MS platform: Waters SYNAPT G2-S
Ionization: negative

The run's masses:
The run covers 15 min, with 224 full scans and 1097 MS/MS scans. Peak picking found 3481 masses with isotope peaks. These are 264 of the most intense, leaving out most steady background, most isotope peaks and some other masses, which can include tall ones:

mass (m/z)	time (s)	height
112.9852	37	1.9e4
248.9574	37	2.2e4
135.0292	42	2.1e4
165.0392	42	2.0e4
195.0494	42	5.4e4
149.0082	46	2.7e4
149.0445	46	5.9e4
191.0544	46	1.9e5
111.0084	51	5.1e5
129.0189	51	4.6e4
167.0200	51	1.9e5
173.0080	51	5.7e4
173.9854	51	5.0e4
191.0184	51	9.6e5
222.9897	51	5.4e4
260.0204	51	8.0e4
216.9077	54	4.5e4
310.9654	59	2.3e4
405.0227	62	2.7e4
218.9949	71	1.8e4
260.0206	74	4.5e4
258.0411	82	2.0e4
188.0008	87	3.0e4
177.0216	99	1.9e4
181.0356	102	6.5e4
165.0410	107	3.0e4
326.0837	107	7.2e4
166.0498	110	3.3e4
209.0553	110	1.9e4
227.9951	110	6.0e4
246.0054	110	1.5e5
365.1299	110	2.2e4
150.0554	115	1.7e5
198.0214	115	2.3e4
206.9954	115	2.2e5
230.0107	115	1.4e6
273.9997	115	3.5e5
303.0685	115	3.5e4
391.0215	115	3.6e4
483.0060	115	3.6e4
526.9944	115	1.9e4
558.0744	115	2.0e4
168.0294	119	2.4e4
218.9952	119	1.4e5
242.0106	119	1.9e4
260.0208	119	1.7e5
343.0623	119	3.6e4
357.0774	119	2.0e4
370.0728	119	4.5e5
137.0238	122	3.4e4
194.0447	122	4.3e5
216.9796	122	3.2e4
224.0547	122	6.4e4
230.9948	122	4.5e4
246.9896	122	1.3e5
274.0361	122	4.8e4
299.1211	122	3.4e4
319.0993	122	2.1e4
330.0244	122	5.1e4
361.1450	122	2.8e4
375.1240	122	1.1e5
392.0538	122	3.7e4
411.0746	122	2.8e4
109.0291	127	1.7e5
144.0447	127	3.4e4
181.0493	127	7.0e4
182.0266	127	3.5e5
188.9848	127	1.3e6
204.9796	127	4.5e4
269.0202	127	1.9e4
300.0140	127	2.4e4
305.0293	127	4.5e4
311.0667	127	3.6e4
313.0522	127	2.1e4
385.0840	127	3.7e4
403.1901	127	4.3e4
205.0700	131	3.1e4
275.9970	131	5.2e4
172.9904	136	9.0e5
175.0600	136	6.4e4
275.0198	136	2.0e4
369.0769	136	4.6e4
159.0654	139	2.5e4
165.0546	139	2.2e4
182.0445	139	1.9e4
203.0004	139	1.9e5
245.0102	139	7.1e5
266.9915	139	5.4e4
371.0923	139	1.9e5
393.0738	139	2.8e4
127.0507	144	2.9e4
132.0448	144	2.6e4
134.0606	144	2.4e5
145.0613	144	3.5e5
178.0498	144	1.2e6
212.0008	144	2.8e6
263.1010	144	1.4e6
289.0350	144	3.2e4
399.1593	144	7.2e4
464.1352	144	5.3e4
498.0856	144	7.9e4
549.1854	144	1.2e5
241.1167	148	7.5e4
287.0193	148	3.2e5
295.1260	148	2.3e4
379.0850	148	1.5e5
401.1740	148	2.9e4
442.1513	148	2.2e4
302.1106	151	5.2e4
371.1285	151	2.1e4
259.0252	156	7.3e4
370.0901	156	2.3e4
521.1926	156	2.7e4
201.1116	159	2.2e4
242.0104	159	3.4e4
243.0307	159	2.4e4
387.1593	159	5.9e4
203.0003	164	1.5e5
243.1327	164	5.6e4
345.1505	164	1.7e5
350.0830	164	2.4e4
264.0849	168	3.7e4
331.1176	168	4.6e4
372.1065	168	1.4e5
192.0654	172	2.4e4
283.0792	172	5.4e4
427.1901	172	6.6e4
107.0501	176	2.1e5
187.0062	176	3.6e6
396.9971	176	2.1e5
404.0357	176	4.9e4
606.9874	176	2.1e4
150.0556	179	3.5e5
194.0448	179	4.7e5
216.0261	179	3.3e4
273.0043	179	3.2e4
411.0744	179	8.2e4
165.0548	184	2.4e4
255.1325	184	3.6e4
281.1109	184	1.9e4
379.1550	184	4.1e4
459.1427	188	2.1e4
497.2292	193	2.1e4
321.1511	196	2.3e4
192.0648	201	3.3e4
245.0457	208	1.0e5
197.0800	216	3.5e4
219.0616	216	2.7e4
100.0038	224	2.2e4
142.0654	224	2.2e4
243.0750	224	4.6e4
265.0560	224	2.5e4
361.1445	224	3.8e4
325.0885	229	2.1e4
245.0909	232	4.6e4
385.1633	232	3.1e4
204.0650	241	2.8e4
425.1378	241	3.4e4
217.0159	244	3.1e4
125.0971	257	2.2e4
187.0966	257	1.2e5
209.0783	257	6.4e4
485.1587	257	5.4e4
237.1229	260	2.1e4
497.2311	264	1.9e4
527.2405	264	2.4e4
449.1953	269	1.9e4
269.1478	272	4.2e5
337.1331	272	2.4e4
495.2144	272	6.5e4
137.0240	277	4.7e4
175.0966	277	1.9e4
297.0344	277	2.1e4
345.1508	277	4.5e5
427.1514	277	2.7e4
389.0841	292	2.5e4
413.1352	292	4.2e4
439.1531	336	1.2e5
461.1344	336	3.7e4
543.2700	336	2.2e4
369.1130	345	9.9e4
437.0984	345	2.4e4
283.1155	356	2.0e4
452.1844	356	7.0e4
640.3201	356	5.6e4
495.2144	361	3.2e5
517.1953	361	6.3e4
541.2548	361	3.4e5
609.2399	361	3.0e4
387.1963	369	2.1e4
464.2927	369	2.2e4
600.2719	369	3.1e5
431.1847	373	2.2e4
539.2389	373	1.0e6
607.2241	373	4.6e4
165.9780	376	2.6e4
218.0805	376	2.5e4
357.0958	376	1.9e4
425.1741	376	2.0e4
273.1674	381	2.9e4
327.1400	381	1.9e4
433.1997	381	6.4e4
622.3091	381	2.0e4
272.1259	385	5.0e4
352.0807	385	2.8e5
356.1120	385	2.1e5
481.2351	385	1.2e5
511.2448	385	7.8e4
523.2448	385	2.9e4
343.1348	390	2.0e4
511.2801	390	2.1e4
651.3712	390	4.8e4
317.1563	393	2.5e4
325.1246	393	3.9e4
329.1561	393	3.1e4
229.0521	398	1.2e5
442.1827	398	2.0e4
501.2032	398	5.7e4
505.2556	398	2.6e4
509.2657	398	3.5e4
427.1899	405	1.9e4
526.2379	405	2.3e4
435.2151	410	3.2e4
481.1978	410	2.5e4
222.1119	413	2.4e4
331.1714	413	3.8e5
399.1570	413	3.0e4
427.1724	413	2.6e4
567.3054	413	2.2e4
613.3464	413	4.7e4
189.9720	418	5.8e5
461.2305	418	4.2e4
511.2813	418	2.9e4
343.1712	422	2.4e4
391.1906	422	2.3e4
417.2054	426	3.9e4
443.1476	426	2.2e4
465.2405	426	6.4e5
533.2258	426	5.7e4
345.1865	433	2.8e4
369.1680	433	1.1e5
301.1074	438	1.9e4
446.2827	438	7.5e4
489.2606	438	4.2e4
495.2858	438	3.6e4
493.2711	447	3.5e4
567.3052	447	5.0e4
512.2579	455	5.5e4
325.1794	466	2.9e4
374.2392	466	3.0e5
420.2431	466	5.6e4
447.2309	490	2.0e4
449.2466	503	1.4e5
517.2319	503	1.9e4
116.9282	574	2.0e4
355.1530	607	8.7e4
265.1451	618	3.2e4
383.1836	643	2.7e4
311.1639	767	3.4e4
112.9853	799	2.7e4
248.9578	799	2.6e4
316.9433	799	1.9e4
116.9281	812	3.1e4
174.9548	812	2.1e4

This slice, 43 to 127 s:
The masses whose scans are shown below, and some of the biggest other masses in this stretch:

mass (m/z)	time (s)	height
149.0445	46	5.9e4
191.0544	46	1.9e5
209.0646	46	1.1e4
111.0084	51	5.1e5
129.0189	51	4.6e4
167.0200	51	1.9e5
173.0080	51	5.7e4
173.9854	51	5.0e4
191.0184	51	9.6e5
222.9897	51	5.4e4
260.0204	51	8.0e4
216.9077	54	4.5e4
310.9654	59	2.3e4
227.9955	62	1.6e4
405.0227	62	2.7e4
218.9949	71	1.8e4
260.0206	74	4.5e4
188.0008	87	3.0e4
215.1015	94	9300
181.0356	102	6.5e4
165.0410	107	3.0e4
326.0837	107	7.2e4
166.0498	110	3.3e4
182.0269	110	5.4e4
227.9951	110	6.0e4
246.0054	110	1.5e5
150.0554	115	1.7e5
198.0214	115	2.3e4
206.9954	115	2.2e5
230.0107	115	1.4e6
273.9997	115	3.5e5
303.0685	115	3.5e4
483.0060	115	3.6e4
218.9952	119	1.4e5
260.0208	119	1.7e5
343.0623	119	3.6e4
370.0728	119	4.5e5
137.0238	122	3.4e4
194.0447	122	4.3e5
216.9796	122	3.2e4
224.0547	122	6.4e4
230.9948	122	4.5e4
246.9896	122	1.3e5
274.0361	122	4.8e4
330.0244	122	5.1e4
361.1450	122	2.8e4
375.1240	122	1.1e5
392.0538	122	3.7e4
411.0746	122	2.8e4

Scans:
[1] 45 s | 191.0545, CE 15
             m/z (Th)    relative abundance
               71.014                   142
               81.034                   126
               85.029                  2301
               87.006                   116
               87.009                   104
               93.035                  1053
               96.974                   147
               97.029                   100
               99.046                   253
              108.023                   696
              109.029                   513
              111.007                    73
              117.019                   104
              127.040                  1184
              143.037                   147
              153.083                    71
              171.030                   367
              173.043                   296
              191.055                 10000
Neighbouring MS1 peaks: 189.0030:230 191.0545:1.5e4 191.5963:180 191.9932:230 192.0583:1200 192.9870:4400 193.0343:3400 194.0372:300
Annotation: Formula C7H12O6, ion [M-H]-. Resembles Quinic acid (O=C(O)C1(O)CC(O)C(O)C(O)C1) but not peak for peak; possibly an isomer. Class: Organic oxygen compounds > Organooxygen compounds.
Peak formulas, by exact mass: 191.055 = C7H11O6- (precursor) | 127.040 = C6H7O3- (loss of CH2O2 + H2O) | 109.029 = C6H5O2- | 99.046 = C5H7O2- (loss of C2H4O4) | 93.035 = C6H5O- | 87.009 = C3H3O3- | 85.029 = C4H5O2- | 81.034 = C5H5O- | 71.014 = C3H3O2-

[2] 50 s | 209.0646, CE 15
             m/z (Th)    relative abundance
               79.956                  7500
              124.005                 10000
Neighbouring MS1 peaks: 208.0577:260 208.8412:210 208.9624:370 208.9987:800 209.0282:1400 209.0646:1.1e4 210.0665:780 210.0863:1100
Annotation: Ion formula probably C7H13O7-. This ion alone may not settle the call. Some main peaks are unassigned, so the spectrum may be mixed.

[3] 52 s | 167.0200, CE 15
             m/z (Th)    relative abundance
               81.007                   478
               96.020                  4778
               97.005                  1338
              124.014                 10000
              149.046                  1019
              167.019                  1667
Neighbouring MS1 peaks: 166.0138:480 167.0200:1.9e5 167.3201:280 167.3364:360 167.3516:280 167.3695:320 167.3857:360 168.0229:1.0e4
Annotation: C5H4N4O3, seen as [M-H]-; assigned to Uric acid, O=c1[nH]c(=O)c2[nH]c(O)nc2[nH]1. (p = 0.94). Class: Imidazopyrimidines.
Peak formulas, by exact mass: 124.014 = C4H2N3O2- (loss of HNCO) | 97.005 = C3HN2O2- (loss of C2H2N2O) | 96.020 = C3H2N3O- (loss of C2HNO2)
Structure candidates for C5H4N4O3 [M-H]-, most likely first: Uric acid, O=c1[nH]c(=O)c2[nH]c(O)nc2[nH]1 (0.94) | other (0.06)

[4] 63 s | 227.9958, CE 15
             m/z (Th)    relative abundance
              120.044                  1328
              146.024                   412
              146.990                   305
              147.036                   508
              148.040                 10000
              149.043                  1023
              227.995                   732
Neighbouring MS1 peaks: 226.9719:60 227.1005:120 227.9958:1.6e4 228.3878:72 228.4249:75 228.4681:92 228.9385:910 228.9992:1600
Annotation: Precursor loses SO3 to 148.040. Tentative formulas, best first: C8H6NO5S-, score 0.54. If right, neutral C8H7NO5S, [M-H]-.

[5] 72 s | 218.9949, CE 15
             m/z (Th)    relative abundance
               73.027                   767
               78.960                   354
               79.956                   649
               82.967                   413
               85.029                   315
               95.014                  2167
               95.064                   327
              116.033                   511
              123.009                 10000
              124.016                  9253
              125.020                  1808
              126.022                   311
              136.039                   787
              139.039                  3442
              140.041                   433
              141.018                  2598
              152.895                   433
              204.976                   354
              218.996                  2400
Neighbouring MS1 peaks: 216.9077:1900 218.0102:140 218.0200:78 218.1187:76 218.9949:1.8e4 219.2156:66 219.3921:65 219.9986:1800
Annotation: C7H7O6S-; most likely C7H8O6S as [M-H]-. No structure assigned. A better scan would help confirm this. (p = 0.88).
Peak formulas, by exact mass: 218.996 = C7H7O6S- (precursor) | 139.039 = C7H7O3- (loss of SO3) | 95.014 = C5H3O2-

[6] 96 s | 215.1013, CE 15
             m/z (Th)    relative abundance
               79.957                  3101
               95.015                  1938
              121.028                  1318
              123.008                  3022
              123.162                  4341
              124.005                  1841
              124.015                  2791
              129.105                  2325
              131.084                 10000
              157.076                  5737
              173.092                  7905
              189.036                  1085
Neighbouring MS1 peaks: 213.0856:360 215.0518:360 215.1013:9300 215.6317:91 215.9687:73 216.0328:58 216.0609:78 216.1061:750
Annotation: Precursor loses C2H2O to 173.092.

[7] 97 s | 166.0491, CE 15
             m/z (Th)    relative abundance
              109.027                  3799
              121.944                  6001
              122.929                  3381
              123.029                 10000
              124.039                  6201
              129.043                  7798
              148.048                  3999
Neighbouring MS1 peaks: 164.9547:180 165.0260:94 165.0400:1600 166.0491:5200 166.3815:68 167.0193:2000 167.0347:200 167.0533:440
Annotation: Ion formula probably C6H9NNaO3-. This ion alone may not settle the call. (p = 0.90).
Peak formulas, by exact mass: 124.039 = C4H7NNaO2- (loss of C2H2O) | 109.027 = C4H6NaO2- (loss of C2H3NO)

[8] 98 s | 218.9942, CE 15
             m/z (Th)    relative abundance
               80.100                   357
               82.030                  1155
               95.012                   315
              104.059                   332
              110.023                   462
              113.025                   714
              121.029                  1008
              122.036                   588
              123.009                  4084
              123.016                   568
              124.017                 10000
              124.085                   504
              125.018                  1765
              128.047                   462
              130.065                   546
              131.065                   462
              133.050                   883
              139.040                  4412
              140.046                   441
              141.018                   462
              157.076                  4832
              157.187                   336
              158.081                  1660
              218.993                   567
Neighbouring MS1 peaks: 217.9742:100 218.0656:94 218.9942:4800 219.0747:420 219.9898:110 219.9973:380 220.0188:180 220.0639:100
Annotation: No confident match or formula.

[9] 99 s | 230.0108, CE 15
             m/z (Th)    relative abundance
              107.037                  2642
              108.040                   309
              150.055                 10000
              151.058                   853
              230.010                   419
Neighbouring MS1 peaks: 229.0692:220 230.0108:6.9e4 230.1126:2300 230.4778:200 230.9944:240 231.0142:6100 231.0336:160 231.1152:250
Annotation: Likely Paracetamol sulfate, CC(=O)Nc1ccc(OS(=O)(=O)O)cc1 (C8H9NO5S, [M-H]-). A better scan would help confirm this. (p = 0.72).
Peak formulas, by exact mass: 150.055 = C8H8NO2- (loss of SO3)
Structure candidates for C8H9NO5S [M-H]-, most likely first: Paracetamol sulfate, CC(=O)Nc1ccc(OS(=O)(=O)O)cc1 (0.72) | other (0.28)

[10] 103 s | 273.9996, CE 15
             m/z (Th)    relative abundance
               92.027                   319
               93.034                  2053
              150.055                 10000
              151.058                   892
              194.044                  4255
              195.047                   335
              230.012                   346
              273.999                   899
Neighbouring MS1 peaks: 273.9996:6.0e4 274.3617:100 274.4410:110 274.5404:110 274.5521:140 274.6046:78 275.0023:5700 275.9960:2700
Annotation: [M-H]- of C9H9NO7S; probably 4-Hydroxyhippuric acid sulfate, O=C(O)CNC(=O)c1cccc(OS(=O)(=O)O)c1 or a near isomer. (p = 0.79). Class: Carboxylic acids and derivatives.
Peak formulas, by exact mass: 150.055 = C8H8NO2- | 93.034 = C6H5O-
Structure candidates for C9H9NO7S [M-H]-, most likely first: 4-Hydroxyhippuric acid sulfate, O=C(O)CNC(=O)c1cccc(OS(=O)(=O)O)c1 (0.45) | other (0.55)

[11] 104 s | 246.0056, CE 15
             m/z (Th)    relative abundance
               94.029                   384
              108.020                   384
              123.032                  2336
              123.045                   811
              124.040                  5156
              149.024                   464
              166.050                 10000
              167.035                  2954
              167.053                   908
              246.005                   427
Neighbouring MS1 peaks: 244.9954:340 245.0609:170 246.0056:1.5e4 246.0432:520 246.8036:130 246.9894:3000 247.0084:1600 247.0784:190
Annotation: C8H8NO6S-; most likely C8H9NO6S as [M-H]-. No structure assigned. (p = 0.97). Class: Organic sulfuric acids and derivatives.
Peak formulas, by exact mass: 167.035 = C8H7O4- (loss of HNO2S) | 166.050 = C8H8NO3- (loss of SO3) | 149.024 = C8H5O3- (loss of H3NO3S) | 124.040 = C6H6NO2- | 123.045 = C7H7O2-

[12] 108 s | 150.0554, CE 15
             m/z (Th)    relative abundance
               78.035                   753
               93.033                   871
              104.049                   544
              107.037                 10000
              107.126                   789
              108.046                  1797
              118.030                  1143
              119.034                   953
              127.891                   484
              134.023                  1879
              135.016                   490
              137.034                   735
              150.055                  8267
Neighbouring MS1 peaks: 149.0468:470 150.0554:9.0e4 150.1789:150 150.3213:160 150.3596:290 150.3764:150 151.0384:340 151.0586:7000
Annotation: Elutes with scan 9, whose fragments include this mass, so it may be a piece formed before the scan. From this scan alone: The ion is C8H8NO2-. Possibly formed in the source. (p = 0.98).
Peak formulas, by exact mass: 150.055 = C8H8NO2- (precursor) | 118.030 = C7H4NO- (loss of CH4O) | 108.046 = C6H6NO- (loss of C2H2O) | 78.035 = C5H4N- (loss of C3H4O2)

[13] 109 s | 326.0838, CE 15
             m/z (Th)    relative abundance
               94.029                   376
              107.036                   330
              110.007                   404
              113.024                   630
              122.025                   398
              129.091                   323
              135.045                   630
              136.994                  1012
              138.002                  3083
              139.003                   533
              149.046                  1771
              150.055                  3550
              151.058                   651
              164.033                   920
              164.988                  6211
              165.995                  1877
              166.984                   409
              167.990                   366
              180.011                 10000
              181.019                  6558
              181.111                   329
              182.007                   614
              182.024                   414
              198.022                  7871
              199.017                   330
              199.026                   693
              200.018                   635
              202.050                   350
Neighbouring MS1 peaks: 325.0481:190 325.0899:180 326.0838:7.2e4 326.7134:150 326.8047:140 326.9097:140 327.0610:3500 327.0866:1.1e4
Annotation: Tentative formulas, best first: C15H14F2NO5-, score 0.82. If right, neutral C15H15F2NO5, [M-H]-. Under C15H14F2NO5-: assigned product ions: 200.018 C8H4F2NO3-, 164.033 C9H4F2N-, 149.046 C5H9O5-, 138.002 C3H2F2NO3-, 135.045 C8H7O2-, 113.024 C5H5O3-, 110.007 C2H2F2NO2-.

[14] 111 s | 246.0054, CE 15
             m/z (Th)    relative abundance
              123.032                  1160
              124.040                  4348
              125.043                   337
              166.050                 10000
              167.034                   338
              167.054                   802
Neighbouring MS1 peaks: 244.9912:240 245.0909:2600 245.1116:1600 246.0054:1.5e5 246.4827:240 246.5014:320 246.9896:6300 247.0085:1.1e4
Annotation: C8H8NO6S-; most likely C8H9NO6S as [M-H]-. No structure assigned. (p = 0.98). Class: Organic sulfuric acids and derivatives.
Peak formulas, by exact mass: 166.050 = C8H8NO3- (loss of SO3) | 124.040 = C6H6NO2-

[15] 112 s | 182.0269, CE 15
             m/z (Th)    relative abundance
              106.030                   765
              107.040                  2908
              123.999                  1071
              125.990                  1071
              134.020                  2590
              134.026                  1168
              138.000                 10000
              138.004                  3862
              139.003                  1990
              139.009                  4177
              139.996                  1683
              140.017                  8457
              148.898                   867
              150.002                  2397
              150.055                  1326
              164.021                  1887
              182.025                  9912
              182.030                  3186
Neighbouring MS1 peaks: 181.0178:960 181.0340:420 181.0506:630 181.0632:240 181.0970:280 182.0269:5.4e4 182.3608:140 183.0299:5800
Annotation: Precursor loses CH4O to 150.002, C2H2O to 140.017.

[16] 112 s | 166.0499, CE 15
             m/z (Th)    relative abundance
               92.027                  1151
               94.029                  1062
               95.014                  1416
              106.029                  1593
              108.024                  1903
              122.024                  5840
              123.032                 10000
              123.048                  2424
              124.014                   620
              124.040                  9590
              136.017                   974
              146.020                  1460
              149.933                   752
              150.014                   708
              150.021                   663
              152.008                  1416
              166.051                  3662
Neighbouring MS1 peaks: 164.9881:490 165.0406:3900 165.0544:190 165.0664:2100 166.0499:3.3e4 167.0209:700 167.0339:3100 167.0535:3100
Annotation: Appears at about the same time as scan 11, whose fragments include this mass, so it may be a piece formed before the scan. From this scan alone: Ion formula probably C8H8NO3-. (p = 0.89).
Peak formulas, by exact mass: 166.051 = C8H8NO3- (precursor) | 150.021 = C7H4NO3- (loss of CH4) | 124.040 = C6H6NO2- (loss of C2H2O) | 122.024 = C6H4NO2- (loss of C2H4O) | 106.029 = C6H4NO- (loss of C2H4O2) | 95.014 = C5H3O2- (loss of C3H5NO) | 94.029 = C5H4NO- (loss of C3H4O2)

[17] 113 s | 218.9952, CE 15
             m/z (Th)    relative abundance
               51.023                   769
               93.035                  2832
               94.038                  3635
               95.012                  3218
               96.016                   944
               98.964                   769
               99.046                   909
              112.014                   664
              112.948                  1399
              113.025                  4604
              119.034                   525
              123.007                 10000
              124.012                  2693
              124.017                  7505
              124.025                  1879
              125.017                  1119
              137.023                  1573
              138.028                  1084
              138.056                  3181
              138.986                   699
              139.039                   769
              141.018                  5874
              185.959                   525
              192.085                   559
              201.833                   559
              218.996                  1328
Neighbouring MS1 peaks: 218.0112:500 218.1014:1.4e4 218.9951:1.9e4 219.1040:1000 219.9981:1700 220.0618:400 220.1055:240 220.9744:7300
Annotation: Ion formula probably C7H7O6S-. A better scan would help confirm this. (p = 0.79).
Peak formulas, by exact mass: 218.996 = C7H7O6S- (precursor) | 141.018 = C6H5O4- (loss of CH2O2S) | 139.039 = C7H7O3- (loss of SO3) | 119.034 = C4H7O4- (loss of C3O2S) | 113.025 = C5H5O3- | 99.046 = C5H7O2- | 93.035 = C6H5O-
Structure candidates for C7H8O6S [M-H]-, most likely first: Methylpyrogallol sulfate 2, COc1cccc(OS(=O)(=O)O)c1O (0.09) | 2-methylpyrogallol sulfate, COc1c(O)cccc1OS(=O)(=O)O (0.08) | Methylpyrogallol sulfate 1, COc1cccc(O)c1OS(=O)(=O)O (0.03) | other (0.80)

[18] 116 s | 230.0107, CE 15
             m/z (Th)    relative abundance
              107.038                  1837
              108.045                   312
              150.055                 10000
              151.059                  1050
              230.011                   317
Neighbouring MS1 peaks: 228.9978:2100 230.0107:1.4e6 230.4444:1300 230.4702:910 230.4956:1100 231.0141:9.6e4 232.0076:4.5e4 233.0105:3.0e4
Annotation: Likely Paracetamol sulfate, CC(=O)Nc1ccc(OS(=O)(=O)O)cc1 (C8H9NO5S, [M-H]-). A better scan would help confirm this. (p = 0.78).
Peak formulas, by exact mass: 230.011 = C8H8NO5S- (precursor) | 150.055 = C8H8NO2- (loss of SO3)
Structure candidates for C8H9NO5S [M-H]-, most likely first: Paracetamol sulfate, CC(=O)Nc1ccc(OS(=O)(=O)O)cc1 (0.78) | other (0.22)

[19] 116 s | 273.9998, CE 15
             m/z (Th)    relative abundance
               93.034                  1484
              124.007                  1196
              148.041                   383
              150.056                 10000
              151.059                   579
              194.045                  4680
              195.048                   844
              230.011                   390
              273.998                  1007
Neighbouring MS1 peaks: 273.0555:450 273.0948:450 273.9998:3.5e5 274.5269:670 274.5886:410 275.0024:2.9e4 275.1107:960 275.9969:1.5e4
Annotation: [M-H]- of C9H9NO7S; probably 4-Hydroxyhippuric acid sulfate, O=C(O)CNC(=O)c1cccc(OS(=O)(=O)O)c1 or a near isomer. (p = 0.78). Class: Carboxylic acids and derivatives.
Peak formulas, by exact mass: 194.045 = C9H8NO4- (loss of SO3) | 150.056 = C8H8NO2- | 93.034 = C6H5O-
Structure candidates for C9H9NO7S [M-H]-, most likely first: 4-Hydroxyhippuric acid sulfate, O=C(O)CNC(=O)c1cccc(OS(=O)(=O)O)c1 (0.45) | other (0.55)

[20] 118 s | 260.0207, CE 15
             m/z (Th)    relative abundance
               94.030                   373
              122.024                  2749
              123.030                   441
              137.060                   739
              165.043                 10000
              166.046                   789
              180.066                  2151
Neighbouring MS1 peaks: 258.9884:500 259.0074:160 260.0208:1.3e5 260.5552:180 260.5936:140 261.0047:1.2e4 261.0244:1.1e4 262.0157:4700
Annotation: [M-H]- of C9H11NO6S; a weak lead is (4-acetamido-2-methoxyphenyl) hydrogen sulfate, COc1cc(NC(C)=O)ccc1OS(=O)(=O)O or something close to it. (p = 0.50). Class: Organic sulfuric acids and derivatives.
Peak formulas, by exact mass: 180.066 = C9H10NO3- (loss of SO3) | 137.060 = C8H9O2- | 122.024 = C6H4NO2-
Structure candidates for C9H11NO6S [M-H]-, most likely first: (4-acetamido-2-methoxyphenyl) hydrogen sulfate, COc1cc(NC(C)=O)ccc1OS(=O)(=O)O (0.30) | other (0.70)

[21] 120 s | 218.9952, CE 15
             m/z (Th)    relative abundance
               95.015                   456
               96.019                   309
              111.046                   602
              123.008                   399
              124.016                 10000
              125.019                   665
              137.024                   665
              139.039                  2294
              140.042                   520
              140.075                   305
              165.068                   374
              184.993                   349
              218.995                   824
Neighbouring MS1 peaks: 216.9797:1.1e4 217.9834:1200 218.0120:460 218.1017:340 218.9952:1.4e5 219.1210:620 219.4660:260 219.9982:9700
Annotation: C7H7O6S-; most likely C7H8O6S as [M-H]-. No structure assigned. (p = 0.95). Class: Organic sulfuric acids and derivatives.
Peak formulas, by exact mass: 218.995 = C7H7O6S- (precursor) | 139.039 = C7H7O3- (loss of SO3) | 137.024 = C7H5O3- (loss of H2O3S) | 111.046 = C6H7O2- | 95.015 = C5H3O2-
Structure candidates for C7H8O6S [M-H]-, most likely first: Methylpyrogallol sulfate 1, COc1cccc(O)c1OS(=O)(=O)O (0.09) | Methylpyrogallol sulfate 2, COc1cccc(OS(=O)(=O)O)c1O (0.07) | 2-methylpyrogallol sulfate, COc1c(O)cccc1OS(=O)(=O)O (0.04) | other (0.80)

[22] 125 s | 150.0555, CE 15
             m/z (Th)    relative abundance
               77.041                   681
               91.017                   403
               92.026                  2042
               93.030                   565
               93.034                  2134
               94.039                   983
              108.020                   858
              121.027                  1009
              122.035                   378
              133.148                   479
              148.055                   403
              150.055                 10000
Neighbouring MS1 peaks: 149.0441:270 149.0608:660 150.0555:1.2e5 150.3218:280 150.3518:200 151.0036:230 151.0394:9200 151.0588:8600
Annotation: This mass peaks at the same time as that of scan 9, whose fragments include this mass, so it may be a piece formed before the scan. Without that clue: The ion is C8H8NO2-.

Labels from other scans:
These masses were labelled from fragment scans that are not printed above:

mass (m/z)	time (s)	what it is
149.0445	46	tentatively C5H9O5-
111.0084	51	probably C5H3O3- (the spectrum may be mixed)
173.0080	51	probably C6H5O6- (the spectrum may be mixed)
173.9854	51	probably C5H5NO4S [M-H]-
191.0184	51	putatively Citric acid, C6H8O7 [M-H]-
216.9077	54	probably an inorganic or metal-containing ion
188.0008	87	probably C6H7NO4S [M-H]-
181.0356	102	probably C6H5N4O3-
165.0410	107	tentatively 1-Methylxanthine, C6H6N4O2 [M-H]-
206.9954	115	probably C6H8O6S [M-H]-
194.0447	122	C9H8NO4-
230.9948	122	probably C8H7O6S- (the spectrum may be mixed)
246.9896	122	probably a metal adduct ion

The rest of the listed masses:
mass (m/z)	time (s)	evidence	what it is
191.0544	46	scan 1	tentatively Quinic acid or an isomer, C7H12O6 [M-H]-
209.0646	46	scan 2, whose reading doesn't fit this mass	not assigned
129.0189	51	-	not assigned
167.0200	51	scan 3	Uric acid, C5H4N4O3 [M-H]-
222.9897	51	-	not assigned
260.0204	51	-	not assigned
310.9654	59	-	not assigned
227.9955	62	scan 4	not assigned
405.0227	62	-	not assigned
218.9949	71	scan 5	probably C7H8O6S [M-H]-
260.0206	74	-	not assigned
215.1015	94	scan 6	not assigned
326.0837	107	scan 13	not assigned
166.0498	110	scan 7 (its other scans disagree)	tentatively C6H9NNaO3-
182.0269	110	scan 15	not assigned
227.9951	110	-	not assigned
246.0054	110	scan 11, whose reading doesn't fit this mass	not assigned
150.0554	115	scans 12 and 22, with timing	C8H8NO2-, probably an in-source fragment of the molecule that gives 230.0107 (likely Paracetamol sulfate)
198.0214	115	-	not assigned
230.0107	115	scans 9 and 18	likely Paracetamol sulfate, C8H9NO5S [M-H]-
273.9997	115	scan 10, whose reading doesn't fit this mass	not assigned
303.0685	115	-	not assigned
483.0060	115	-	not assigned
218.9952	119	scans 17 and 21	probably C7H8O6S [M-H]-
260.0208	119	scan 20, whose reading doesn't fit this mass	not assigned
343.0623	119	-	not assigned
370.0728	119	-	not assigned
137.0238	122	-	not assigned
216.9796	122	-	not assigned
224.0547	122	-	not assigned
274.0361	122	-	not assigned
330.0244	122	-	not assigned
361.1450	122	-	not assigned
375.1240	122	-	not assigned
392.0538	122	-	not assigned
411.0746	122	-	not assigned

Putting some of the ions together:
- At 115 s, 2 masses probably come from one molecule, likely Paracetamol sulfate (C8H9NO5S): 230.0107 [M-H]- and 150.0554 fragment.